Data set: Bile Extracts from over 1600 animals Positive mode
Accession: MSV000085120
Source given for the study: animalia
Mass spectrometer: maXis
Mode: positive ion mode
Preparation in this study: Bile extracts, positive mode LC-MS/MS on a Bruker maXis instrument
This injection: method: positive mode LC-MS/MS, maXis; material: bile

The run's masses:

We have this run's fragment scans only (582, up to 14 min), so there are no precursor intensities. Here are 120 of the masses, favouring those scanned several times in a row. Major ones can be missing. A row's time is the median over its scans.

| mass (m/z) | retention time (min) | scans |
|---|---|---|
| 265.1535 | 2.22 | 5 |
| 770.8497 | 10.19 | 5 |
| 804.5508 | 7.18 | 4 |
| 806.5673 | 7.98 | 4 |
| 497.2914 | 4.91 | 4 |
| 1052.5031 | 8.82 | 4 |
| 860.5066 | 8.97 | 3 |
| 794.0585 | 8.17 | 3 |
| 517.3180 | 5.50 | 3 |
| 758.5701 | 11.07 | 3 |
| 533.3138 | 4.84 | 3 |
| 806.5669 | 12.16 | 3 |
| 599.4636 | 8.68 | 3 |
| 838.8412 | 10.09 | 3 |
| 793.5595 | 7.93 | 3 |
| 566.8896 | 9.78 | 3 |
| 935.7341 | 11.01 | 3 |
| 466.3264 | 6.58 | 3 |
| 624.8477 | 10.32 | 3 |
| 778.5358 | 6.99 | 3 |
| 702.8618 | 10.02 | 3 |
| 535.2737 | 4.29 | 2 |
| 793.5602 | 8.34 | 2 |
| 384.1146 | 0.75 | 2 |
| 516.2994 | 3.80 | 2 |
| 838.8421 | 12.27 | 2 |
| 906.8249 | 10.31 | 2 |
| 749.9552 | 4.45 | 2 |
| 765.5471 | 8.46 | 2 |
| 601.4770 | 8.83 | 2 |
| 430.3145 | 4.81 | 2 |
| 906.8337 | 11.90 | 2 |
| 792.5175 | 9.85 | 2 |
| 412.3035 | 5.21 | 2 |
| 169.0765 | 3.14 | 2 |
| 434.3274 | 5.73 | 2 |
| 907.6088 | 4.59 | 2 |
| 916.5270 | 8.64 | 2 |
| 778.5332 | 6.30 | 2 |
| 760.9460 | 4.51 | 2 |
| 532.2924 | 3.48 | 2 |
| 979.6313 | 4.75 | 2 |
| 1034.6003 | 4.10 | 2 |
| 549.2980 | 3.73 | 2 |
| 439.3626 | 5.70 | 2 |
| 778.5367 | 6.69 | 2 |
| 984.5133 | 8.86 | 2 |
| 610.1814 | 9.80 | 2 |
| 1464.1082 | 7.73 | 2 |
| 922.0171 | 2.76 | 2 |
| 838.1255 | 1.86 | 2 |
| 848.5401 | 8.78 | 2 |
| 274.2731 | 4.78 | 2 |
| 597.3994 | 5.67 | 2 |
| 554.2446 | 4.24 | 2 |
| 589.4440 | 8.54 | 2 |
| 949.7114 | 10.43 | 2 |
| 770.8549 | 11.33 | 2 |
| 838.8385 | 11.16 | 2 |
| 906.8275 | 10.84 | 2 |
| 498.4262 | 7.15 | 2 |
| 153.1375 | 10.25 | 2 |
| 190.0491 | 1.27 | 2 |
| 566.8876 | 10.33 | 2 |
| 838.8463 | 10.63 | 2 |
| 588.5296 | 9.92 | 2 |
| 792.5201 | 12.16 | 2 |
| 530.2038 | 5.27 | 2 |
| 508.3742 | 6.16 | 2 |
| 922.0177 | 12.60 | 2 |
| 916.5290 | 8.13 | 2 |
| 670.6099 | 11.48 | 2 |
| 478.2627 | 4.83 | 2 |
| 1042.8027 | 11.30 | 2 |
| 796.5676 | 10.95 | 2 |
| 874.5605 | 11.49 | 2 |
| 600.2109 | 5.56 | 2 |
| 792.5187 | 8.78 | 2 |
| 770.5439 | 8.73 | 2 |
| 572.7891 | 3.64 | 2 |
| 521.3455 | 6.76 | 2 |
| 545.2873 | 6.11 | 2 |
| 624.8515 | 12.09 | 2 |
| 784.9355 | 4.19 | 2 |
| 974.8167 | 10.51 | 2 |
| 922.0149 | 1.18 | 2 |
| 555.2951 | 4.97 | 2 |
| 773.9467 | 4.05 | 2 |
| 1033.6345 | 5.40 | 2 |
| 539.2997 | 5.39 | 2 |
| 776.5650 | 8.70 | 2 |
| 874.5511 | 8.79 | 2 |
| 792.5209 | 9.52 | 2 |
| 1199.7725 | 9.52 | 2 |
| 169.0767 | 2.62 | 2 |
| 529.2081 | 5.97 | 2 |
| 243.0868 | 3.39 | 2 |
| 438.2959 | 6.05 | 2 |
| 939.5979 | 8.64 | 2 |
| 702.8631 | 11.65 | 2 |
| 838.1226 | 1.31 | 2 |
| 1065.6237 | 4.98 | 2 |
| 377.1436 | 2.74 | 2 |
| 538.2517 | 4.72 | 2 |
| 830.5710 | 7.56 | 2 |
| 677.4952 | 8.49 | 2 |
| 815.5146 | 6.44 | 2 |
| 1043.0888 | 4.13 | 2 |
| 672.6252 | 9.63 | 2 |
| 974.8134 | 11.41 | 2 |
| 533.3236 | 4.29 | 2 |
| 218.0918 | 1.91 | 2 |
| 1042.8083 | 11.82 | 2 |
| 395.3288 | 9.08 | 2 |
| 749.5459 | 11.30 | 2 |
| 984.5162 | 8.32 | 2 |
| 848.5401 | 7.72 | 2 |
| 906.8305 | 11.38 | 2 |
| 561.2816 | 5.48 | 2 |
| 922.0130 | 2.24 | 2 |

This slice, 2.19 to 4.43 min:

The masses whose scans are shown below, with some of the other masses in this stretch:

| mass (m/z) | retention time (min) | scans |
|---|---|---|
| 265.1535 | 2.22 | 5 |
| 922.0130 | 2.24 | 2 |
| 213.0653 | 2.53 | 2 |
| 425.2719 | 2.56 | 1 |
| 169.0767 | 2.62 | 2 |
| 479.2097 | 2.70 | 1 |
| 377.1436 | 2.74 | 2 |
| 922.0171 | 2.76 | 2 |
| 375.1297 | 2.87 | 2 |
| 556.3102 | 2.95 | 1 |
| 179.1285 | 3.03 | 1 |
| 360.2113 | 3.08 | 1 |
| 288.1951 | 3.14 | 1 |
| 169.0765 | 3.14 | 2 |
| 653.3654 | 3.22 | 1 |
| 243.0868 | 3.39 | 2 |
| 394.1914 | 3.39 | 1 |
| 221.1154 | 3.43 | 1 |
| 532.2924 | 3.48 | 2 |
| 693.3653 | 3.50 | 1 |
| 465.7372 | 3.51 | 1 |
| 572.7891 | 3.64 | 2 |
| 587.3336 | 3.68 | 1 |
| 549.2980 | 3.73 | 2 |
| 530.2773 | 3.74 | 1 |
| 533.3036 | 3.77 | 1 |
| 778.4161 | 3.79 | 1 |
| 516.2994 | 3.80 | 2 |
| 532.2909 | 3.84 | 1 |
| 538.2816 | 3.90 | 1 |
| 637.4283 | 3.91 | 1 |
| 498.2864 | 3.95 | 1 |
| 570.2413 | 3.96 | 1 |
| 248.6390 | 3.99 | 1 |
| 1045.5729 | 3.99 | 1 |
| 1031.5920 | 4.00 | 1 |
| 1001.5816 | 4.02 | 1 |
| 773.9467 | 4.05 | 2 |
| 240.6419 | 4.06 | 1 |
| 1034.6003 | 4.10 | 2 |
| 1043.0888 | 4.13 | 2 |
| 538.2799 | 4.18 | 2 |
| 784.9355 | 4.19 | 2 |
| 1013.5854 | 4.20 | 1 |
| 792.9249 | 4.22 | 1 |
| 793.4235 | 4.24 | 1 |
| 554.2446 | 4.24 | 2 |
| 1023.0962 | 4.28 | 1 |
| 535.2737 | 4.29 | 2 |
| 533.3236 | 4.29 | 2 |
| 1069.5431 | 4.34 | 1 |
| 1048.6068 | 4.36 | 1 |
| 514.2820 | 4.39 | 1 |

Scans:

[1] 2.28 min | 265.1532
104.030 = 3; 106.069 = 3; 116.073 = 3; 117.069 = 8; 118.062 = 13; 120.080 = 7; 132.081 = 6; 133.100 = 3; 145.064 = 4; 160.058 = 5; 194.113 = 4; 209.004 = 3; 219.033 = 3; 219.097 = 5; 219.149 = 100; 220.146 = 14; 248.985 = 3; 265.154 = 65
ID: Best ion formula, uncertain: C14H21N2O3+. Confidence 0.59.
Annotated peaks:
  117.069 C9H9+
  120.080 C8H10N+
  132.081 C9H10N+
  219.149 C13H19N2O+ (CH2O2 lost)
  265.154 C14H21N2O3+ (precursor)

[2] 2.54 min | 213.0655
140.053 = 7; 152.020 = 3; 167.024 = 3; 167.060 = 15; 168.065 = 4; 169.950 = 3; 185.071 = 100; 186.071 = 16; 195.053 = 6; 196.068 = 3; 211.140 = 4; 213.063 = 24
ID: C12H9N2O2+; most likely C12H8N2O2 as [M+H]+. No structure assigned. Confidence 0.99.
Chance of each structure for C12H8N2O2 [M+H]+:
  9H-pyrido[3,4-b]indole-3-carboxylic acid, O=C(O)c1cc2c(cn1)[nH]c1ccccc12: 0.24
  1,6-Phenazinediol, O=c1cccc2[nH]c3c(O)cccc3nc1-2: 0.05
  none of these: 0.71
Annotated peaks:
  167.060 C11H7N2+ (CH2O2 lost)
  185.071 C11H9N2O+ (CO lost)
  195.053 C12H7N2O+ (H2O lost)

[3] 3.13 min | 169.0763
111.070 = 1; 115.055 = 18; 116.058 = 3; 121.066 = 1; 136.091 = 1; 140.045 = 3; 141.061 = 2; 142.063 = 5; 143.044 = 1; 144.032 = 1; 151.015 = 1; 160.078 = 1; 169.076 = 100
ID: Tentatively Norharman, c1ccc2c(c1)[nH]c1cnccc12 (C11H8N2, [M+H]+). Confidence 0.55. Likely class: Indoles and derivatives. A better scan would help confirm this.
Chance of each structure for C11H8N2 [M+H]+:
  Norharman, c1ccc2c(c1)[nH]c1cnccc12: 0.55
  5-Carboline, c1ccc2c(c1)[nH]c1ccncc12: 0.04
  none of these: 0.41
Annotated peaks:
  115.055 C9H7+ (C2H2N2 lost)
  169.076 C11H9N2+ (precursor)

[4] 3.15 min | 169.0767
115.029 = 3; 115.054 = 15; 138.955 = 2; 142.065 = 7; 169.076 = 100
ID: C11H9N2+; most likely C11H8N2 as [M+H]+. No structure assigned. Confidence 0.97.
Annotated peaks:
  115.054 C9H7+ (C2H2N2 lost)
  142.065 C10H8N+ (HCN lost)
  169.076 C11H9N2+ (precursor)

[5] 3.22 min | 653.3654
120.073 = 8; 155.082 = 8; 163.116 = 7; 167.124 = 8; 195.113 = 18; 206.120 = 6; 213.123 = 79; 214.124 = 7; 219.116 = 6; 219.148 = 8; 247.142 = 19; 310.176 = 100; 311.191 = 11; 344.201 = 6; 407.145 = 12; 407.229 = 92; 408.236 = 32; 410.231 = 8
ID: Best ion formula, uncertain: C34H49N6O7+. Confidence 0.51.
Annotated peaks:
  155.082 C7H11N2O2+
  195.113 C10H15N2O2+
  213.123 C10H17N2O3+
  219.116 C17H15+
  219.148 C13H19N2O+
  310.176 C15H24N3O4+
  311.191 C11H27N4O6+
  344.201 C24H26NO+

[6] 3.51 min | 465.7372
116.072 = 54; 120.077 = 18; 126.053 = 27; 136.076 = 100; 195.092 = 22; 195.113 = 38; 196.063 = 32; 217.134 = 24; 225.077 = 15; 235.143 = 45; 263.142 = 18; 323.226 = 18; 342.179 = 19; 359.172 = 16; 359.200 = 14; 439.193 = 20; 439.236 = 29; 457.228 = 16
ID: Small ions: 116.072 C5H10NO2+. Formula: undetermined. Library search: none.

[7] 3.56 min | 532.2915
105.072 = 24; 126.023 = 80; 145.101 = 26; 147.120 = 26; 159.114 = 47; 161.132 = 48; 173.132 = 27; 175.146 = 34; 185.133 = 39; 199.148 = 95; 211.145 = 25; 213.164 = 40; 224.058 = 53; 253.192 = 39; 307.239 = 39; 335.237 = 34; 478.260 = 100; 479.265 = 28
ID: C26H46NO8S+; most likely C26H45NO8S as [M+H]+. No structure assigned. Confidence 0.97.
Chance of each structure for C26H45NO8S [M+H]+:
  CC(CC(O)C(=O)NCCS(=O)(=O)O)C1CC(O)C2C3C(O)CC4CC(O)CCC4(C)C3CCC12C: 0.12
  CC(CC(O)C(=O)NCCS(=O)(=O)O)C1CCC2C3C(O)C(O)C4CC(O)CCC4(C)C3CCC12C (in silico): 0.04
  none of these: 0.84
Annotated peaks:
  105.072 C5H13S+
  126.023 C2H8NO3S+
  145.101 C11H13+
  147.120 C8H19S+
  161.132 C12H17+
  173.132 C13H17+
  175.146 C13H19+
  185.133 C14H17+
  199.148 C15H19+
  213.164 C16H21+
  224.058 C7H14NO5S+
  307.239 C23H31+
  478.260 C26H40NO5S+ (3 H2O lost)

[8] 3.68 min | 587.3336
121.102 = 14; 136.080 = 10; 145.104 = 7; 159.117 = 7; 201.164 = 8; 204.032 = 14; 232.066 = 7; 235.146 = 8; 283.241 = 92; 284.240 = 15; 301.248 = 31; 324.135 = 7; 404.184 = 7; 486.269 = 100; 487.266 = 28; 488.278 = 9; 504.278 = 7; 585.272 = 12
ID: Small ions: 159.117 C12H15+, 121.102 C9H13+. Formula: undetermined. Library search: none.

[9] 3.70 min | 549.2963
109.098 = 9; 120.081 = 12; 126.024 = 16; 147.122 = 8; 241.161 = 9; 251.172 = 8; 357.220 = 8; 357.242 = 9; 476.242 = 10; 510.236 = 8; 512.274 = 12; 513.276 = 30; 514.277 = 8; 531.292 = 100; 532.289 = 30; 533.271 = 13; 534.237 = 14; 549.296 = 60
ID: Best ion formula, uncertain: C30H42N2NaO6+. A better scan would help confirm this.

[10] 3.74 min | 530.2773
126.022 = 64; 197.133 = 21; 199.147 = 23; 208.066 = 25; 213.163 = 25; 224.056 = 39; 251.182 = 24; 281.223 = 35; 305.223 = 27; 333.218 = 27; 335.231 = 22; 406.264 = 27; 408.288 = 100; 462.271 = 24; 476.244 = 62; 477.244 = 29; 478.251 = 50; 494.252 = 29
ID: Best ion formula, uncertain: C26H44NO8S+. Confidence 0.76.
Annotated peaks:
  197.133 C15H17+
  199.147 C15H19+
  208.066 C7H14NO4S+
  213.163 C16H21+
  251.182 C16H27S+
  305.223 C23H29+
  333.218 C24H29O+
  406.264 C20H40NO5S+
  476.244 C26H38NO5S+ (3 H2O lost)
  478.251 C22H40NO8S+ (C4H4 lost)
  494.252 C26H40NO6S+ (2 H2O lost)

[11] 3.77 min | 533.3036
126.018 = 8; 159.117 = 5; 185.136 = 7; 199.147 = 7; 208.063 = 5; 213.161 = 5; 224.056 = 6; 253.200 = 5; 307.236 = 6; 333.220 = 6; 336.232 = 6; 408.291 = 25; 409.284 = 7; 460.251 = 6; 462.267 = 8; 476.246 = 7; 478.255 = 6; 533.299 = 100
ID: Formula candidates: C29H45N2O5S+, score 0.11. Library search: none.

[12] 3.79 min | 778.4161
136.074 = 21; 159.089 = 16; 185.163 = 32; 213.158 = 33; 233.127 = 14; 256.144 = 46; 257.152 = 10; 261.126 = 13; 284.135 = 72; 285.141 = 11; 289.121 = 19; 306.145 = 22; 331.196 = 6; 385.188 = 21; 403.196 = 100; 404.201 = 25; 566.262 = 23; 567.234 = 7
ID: [M+H]+ of C40H55N7O9; a weak lead is CCC(C)C(N)C(=O)NC(C(=O)NC(Cc1ccc(O)cc1)C(=O)N1CCCC1C(=O)NC(Cc1c[nH]c2ccccc12)C(=O)NC(C(=O)O)C(C)O)C(C)C or something close to it. Confidence 0.52. Likely class: Polypeptides.
Chance of each structure for C40H55N7O9 [M+H]+:
  CCC(C)C(N)C(=O)NC(C(=O)NC(Cc1ccc(O)cc1)C(=O)N1CCCC1C(=O)NC(Cc1c[nH]c2ccccc12)C(=O)NC(C(=O)O)C(C)O)C(C)C: 0.23
  none of these: 0.77
Annotated peaks:
  185.163 C10H21N2O+
  213.158 C11H21N2O2+
  233.127 C13H17N2O2+
  256.144 C15H18N3O+
  261.126 C19H17O+
  566.262 C29H36N5O7+
  567.234 C30H35N2O9+

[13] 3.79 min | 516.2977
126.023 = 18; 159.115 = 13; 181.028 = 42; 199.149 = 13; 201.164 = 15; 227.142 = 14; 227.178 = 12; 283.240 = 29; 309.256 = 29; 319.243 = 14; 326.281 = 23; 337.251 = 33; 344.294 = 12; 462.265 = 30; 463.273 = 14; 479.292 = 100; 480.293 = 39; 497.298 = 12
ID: Composition C26H46NO7S+; not identified further. Confidence 0.97. Likely class: Steroids and steroid derivatives.
Annotated peaks:
  126.023 C2H8NO3S+
  159.115 C12H15+
  201.164 C15H21+
  227.142 C16H19O+
  227.178 C17H23+
  283.240 C21H31+
  309.256 C23H33+
  337.251 C24H33O+
  344.294 C23H38NO+
  462.265 C26H40NO4S+ (3 H2O lost)
  463.273 C23H43O7S+ (C3H3N lost)

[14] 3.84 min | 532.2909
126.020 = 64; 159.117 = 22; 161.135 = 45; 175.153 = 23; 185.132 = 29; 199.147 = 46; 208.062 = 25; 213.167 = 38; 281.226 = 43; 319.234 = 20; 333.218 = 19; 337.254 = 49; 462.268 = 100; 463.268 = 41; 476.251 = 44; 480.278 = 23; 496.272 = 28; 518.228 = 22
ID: Best ion formula, uncertain: C26H46NO8S+. Confidence 0.54. Likely class: Steroids and steroid derivatives.
Annotated peaks:
  126.020 C2H8NO3S+
  159.117 C12H15+
  161.135 C9H21S+
  175.153 C10H23S+
  185.132 C14H17+
  199.147 C15H19+
  213.167 C13H25S+
  281.226 C21H29+
  333.218 C24H29O+
  496.272 C26H42NO6S+ (2 H2O lost)

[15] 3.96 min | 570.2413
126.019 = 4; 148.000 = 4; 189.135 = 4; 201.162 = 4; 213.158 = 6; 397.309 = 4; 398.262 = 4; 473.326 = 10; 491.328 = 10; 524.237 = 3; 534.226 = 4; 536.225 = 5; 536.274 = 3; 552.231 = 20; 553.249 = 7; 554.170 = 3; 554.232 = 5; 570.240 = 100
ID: Neutral losses: H2O to 552.231, CH2O2 to 524.237. Formula: undetermined. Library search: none.

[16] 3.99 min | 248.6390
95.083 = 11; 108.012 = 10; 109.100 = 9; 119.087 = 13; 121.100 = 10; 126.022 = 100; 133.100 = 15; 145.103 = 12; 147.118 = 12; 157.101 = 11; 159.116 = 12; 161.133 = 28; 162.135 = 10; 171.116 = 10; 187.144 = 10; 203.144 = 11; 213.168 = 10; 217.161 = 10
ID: Formula: undetermined. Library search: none.

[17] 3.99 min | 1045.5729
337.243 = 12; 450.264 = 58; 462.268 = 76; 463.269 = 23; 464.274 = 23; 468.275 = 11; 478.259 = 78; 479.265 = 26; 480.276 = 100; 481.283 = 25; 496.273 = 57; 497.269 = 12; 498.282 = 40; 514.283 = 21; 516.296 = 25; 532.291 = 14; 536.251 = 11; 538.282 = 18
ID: Best ion formula, uncertain: C52H89N2O15S2+. This ion alone may not settle the call. Confidence 0.55.

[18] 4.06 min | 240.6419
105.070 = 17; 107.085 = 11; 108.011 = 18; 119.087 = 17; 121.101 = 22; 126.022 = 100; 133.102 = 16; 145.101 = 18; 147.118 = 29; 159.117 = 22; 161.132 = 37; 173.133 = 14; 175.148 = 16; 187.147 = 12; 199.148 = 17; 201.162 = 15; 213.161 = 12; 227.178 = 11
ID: Formula: undetermined. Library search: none.

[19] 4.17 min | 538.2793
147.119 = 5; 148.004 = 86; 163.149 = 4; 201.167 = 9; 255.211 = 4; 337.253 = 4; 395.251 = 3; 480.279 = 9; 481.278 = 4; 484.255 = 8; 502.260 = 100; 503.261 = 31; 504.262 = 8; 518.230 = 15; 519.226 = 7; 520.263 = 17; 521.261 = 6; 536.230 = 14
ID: C26H45NNaO7S+; most likely C26H45NO7S as [M+Na]+. No structure assigned. Confidence 0.94. Likely class: Steroids and steroid derivatives.
Annotated peaks:
  147.119 C8H19S+
  163.149 C12H19+
  201.167 C12H25S+
  255.211 C19H27+

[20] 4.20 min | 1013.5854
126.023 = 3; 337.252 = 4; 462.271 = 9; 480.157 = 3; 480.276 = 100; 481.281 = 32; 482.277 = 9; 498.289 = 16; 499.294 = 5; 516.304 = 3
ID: Best ion formula, uncertain: C52H89N2O13S2+. This ion alone may not settle the call. Confidence 0.60.

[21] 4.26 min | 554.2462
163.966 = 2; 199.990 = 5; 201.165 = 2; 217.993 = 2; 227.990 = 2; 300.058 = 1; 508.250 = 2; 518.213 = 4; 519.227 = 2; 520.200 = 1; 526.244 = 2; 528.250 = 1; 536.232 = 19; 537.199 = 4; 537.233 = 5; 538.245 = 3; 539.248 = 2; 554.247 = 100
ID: Best ion formula, uncertain: C29H36N3O8+. A better scan would help confirm this.

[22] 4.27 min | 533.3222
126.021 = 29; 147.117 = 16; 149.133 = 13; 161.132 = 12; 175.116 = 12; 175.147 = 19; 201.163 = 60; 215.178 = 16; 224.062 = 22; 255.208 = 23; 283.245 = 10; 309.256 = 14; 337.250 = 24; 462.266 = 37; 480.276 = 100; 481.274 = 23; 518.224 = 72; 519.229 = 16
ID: Tentatively CC(CC(O)C(=O)NCCS(=O)(=O)O)C1CCC2C3C(O)CC4CC(O)CCC4(C)C3CCC12C (C26H45NO7S, [M+NH4]+). Confidence 0.58. Likely class: Steroids and steroid derivatives.
Chance of each structure for C26H45NO7S [M+NH4]+:
  CC(CC(O)C(=O)NCCS(=O)(=O)O)C1CCC2C3C(O)CC4CC(O)CCC4(C)C3CCC12C: 0.58
  CC(O)(CCC(=O)NCCS(=O)(=O)O)C1CCC2C3C(O)CC4CC(O)CCC4(C)C3CCC21C (in silico): 0.03
  none of these: 0.39
Annotated peaks:
  126.021 C2H8NO3S+
  147.117 C11H15+
  149.133 C11H17+
  161.132 C12H17+
  175.116 C9H19OS+
  175.147 C13H19+
  201.163 C15H21+
  215.178 C16H23+
  462.266 C26H40NO4S+
  480.276 C26H42NO5S+ (2 H2O + NH3 lost)
  481.274 C25H41N2O5S+

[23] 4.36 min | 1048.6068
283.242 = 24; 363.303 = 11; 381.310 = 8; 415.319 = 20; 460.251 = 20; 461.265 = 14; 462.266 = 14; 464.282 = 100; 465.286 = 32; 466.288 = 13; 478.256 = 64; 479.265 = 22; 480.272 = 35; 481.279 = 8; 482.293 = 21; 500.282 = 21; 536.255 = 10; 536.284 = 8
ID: Comes out with scan 22, and the two masses fit one molecule, C26H45NO7S, as [M+NH4]+ there and [2M+NH4]+ here. That would make the ion C52H94N3O14S2+.
Annotated peaks:
  381.310 C22H41N2O3+

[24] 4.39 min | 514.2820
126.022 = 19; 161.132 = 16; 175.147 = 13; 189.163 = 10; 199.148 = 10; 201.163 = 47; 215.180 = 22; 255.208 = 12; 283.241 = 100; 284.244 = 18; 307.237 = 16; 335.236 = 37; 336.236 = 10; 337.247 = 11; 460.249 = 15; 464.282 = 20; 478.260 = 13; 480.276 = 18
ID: C26H44NO7S+; most likely C26H43NO7S as [M+H]+. No structure assigned. Confidence 0.74. Likely class: Steroids and steroid derivatives.
Chance of each structure for C26H43NO7S [M+H]+:
  CC(CC(=O)C(=O)NCCS(=O)(=O)O)C1CCC2C3C(O)CC4CC(O)CCC4(C)C3CCC12C (in silico): 0.15
  CC(C=CC(=O)NCCS(=O)(=O)O)C1CCC2C3C(O)C(O)C4CC(O)CCC4(C)C3CCC12C: 0.04
  none of these: 0.81
Annotated peaks:
  126.022 C2H8NO3S+
  161.132 C12H17+
  175.147 C13H19+
  189.163 C14H21+
  199.148 C15H19+
  201.163 C15H21+
  215.180 C16H23+
  255.208 C19H27+
  283.241 C21H31+
  335.236 C24H31O+
  460.249 C26H38NO4S+ (3 H2O lost)
  478.260 C26H40NO5S+ (2 H2O lost)

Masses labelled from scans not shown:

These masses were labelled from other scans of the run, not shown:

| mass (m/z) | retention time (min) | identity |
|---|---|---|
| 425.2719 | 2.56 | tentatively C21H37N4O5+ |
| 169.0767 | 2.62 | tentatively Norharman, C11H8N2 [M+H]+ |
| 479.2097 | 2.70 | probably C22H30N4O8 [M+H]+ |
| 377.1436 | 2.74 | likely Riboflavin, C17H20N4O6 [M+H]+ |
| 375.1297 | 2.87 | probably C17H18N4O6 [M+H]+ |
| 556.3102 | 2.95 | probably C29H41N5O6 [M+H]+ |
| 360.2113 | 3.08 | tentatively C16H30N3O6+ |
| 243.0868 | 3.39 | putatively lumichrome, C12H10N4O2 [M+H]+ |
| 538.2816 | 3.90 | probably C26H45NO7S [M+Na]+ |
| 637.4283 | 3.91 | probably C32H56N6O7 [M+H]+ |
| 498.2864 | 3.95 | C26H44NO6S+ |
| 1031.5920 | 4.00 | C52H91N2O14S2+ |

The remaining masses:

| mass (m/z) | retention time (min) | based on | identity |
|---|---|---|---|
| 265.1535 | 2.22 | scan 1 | tentatively C14H21N2O3+ |
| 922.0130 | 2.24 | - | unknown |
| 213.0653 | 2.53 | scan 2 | probably C12H8N2O2 [M+H]+ |
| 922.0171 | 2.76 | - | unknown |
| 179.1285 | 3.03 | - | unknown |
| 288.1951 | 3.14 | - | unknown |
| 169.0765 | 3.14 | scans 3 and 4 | tentatively Norharman, C11H8N2 [M+H]+ |
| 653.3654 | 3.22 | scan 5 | tentatively C34H49N6O7+ |
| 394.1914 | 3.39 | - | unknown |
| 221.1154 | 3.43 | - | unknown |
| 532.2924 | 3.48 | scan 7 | probably C26H45NO8S [M+H]+ |
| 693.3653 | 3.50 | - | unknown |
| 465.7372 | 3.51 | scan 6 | unknown |
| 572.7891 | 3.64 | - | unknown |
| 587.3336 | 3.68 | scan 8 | unknown |
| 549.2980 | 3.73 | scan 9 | tentatively C30H42N2NaO6+ |
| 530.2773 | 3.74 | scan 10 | tentatively C26H44NO8S+ |
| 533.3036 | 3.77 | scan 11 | unknown |
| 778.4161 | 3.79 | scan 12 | tentatively CCC(C)C(N)C(=O)NC(C(=O)NC(Cc1ccc(O)cc1)C(=O)N1CCCC1C(=O)NC(Cc1c[nH]c2ccccc12)C(=O)NC(C(=O)O)C(C)O)C(C)C or an isomer, C40H55N7O9 [M+H]+ |
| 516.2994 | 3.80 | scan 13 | C26H46NO7S+ |
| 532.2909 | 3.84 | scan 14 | tentatively C26H46NO8S+ |
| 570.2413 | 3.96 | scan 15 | unknown |
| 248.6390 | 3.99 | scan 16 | unknown |
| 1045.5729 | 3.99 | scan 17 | tentatively C52H89N2O15S2+ |
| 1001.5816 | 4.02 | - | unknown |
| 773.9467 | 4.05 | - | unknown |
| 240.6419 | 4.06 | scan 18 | unknown |
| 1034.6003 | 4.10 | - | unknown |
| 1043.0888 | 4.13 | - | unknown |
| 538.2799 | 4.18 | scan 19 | probably C26H45NO7S [M+Na]+ |
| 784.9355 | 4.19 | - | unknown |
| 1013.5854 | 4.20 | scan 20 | tentatively C52H89N2O13S2+ |
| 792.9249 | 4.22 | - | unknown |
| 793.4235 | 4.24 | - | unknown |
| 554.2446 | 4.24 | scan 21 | tentatively C29H36N3O8+ |
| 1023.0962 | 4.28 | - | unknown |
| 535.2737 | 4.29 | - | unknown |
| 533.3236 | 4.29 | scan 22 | tentatively CC(CC(O)C(=O)NCCS(=O)(=O)O)C1CCC2C3C(O)CC4CC(O)CCC4(C)C3CCC12C, C26H45NO7S [M+NH4]+ |
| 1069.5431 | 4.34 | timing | probably [2M+K]+ of the molecule that gives 533.3236 (C26H45NO7S) |
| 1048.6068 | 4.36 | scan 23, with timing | probably [2M+NH4]+ of the molecule that gives 533.3236 (C26H45NO7S) |
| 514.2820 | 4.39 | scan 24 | probably C26H43NO7S [M+H]+ |

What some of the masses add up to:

- At 4.29 min, 3 masses probably come from one molecule, tentatively CC(CC(O)C(=O)NCCS(=O)(=O)O)C1CCC2C3C(O)CC4CC(O)CCC4(C)C3CCC12C (C26H45NO7S): 533.3236 [M+NH4]+, 1048.6068 [2M+NH4]+ and 1069.5431 [2M+K]+.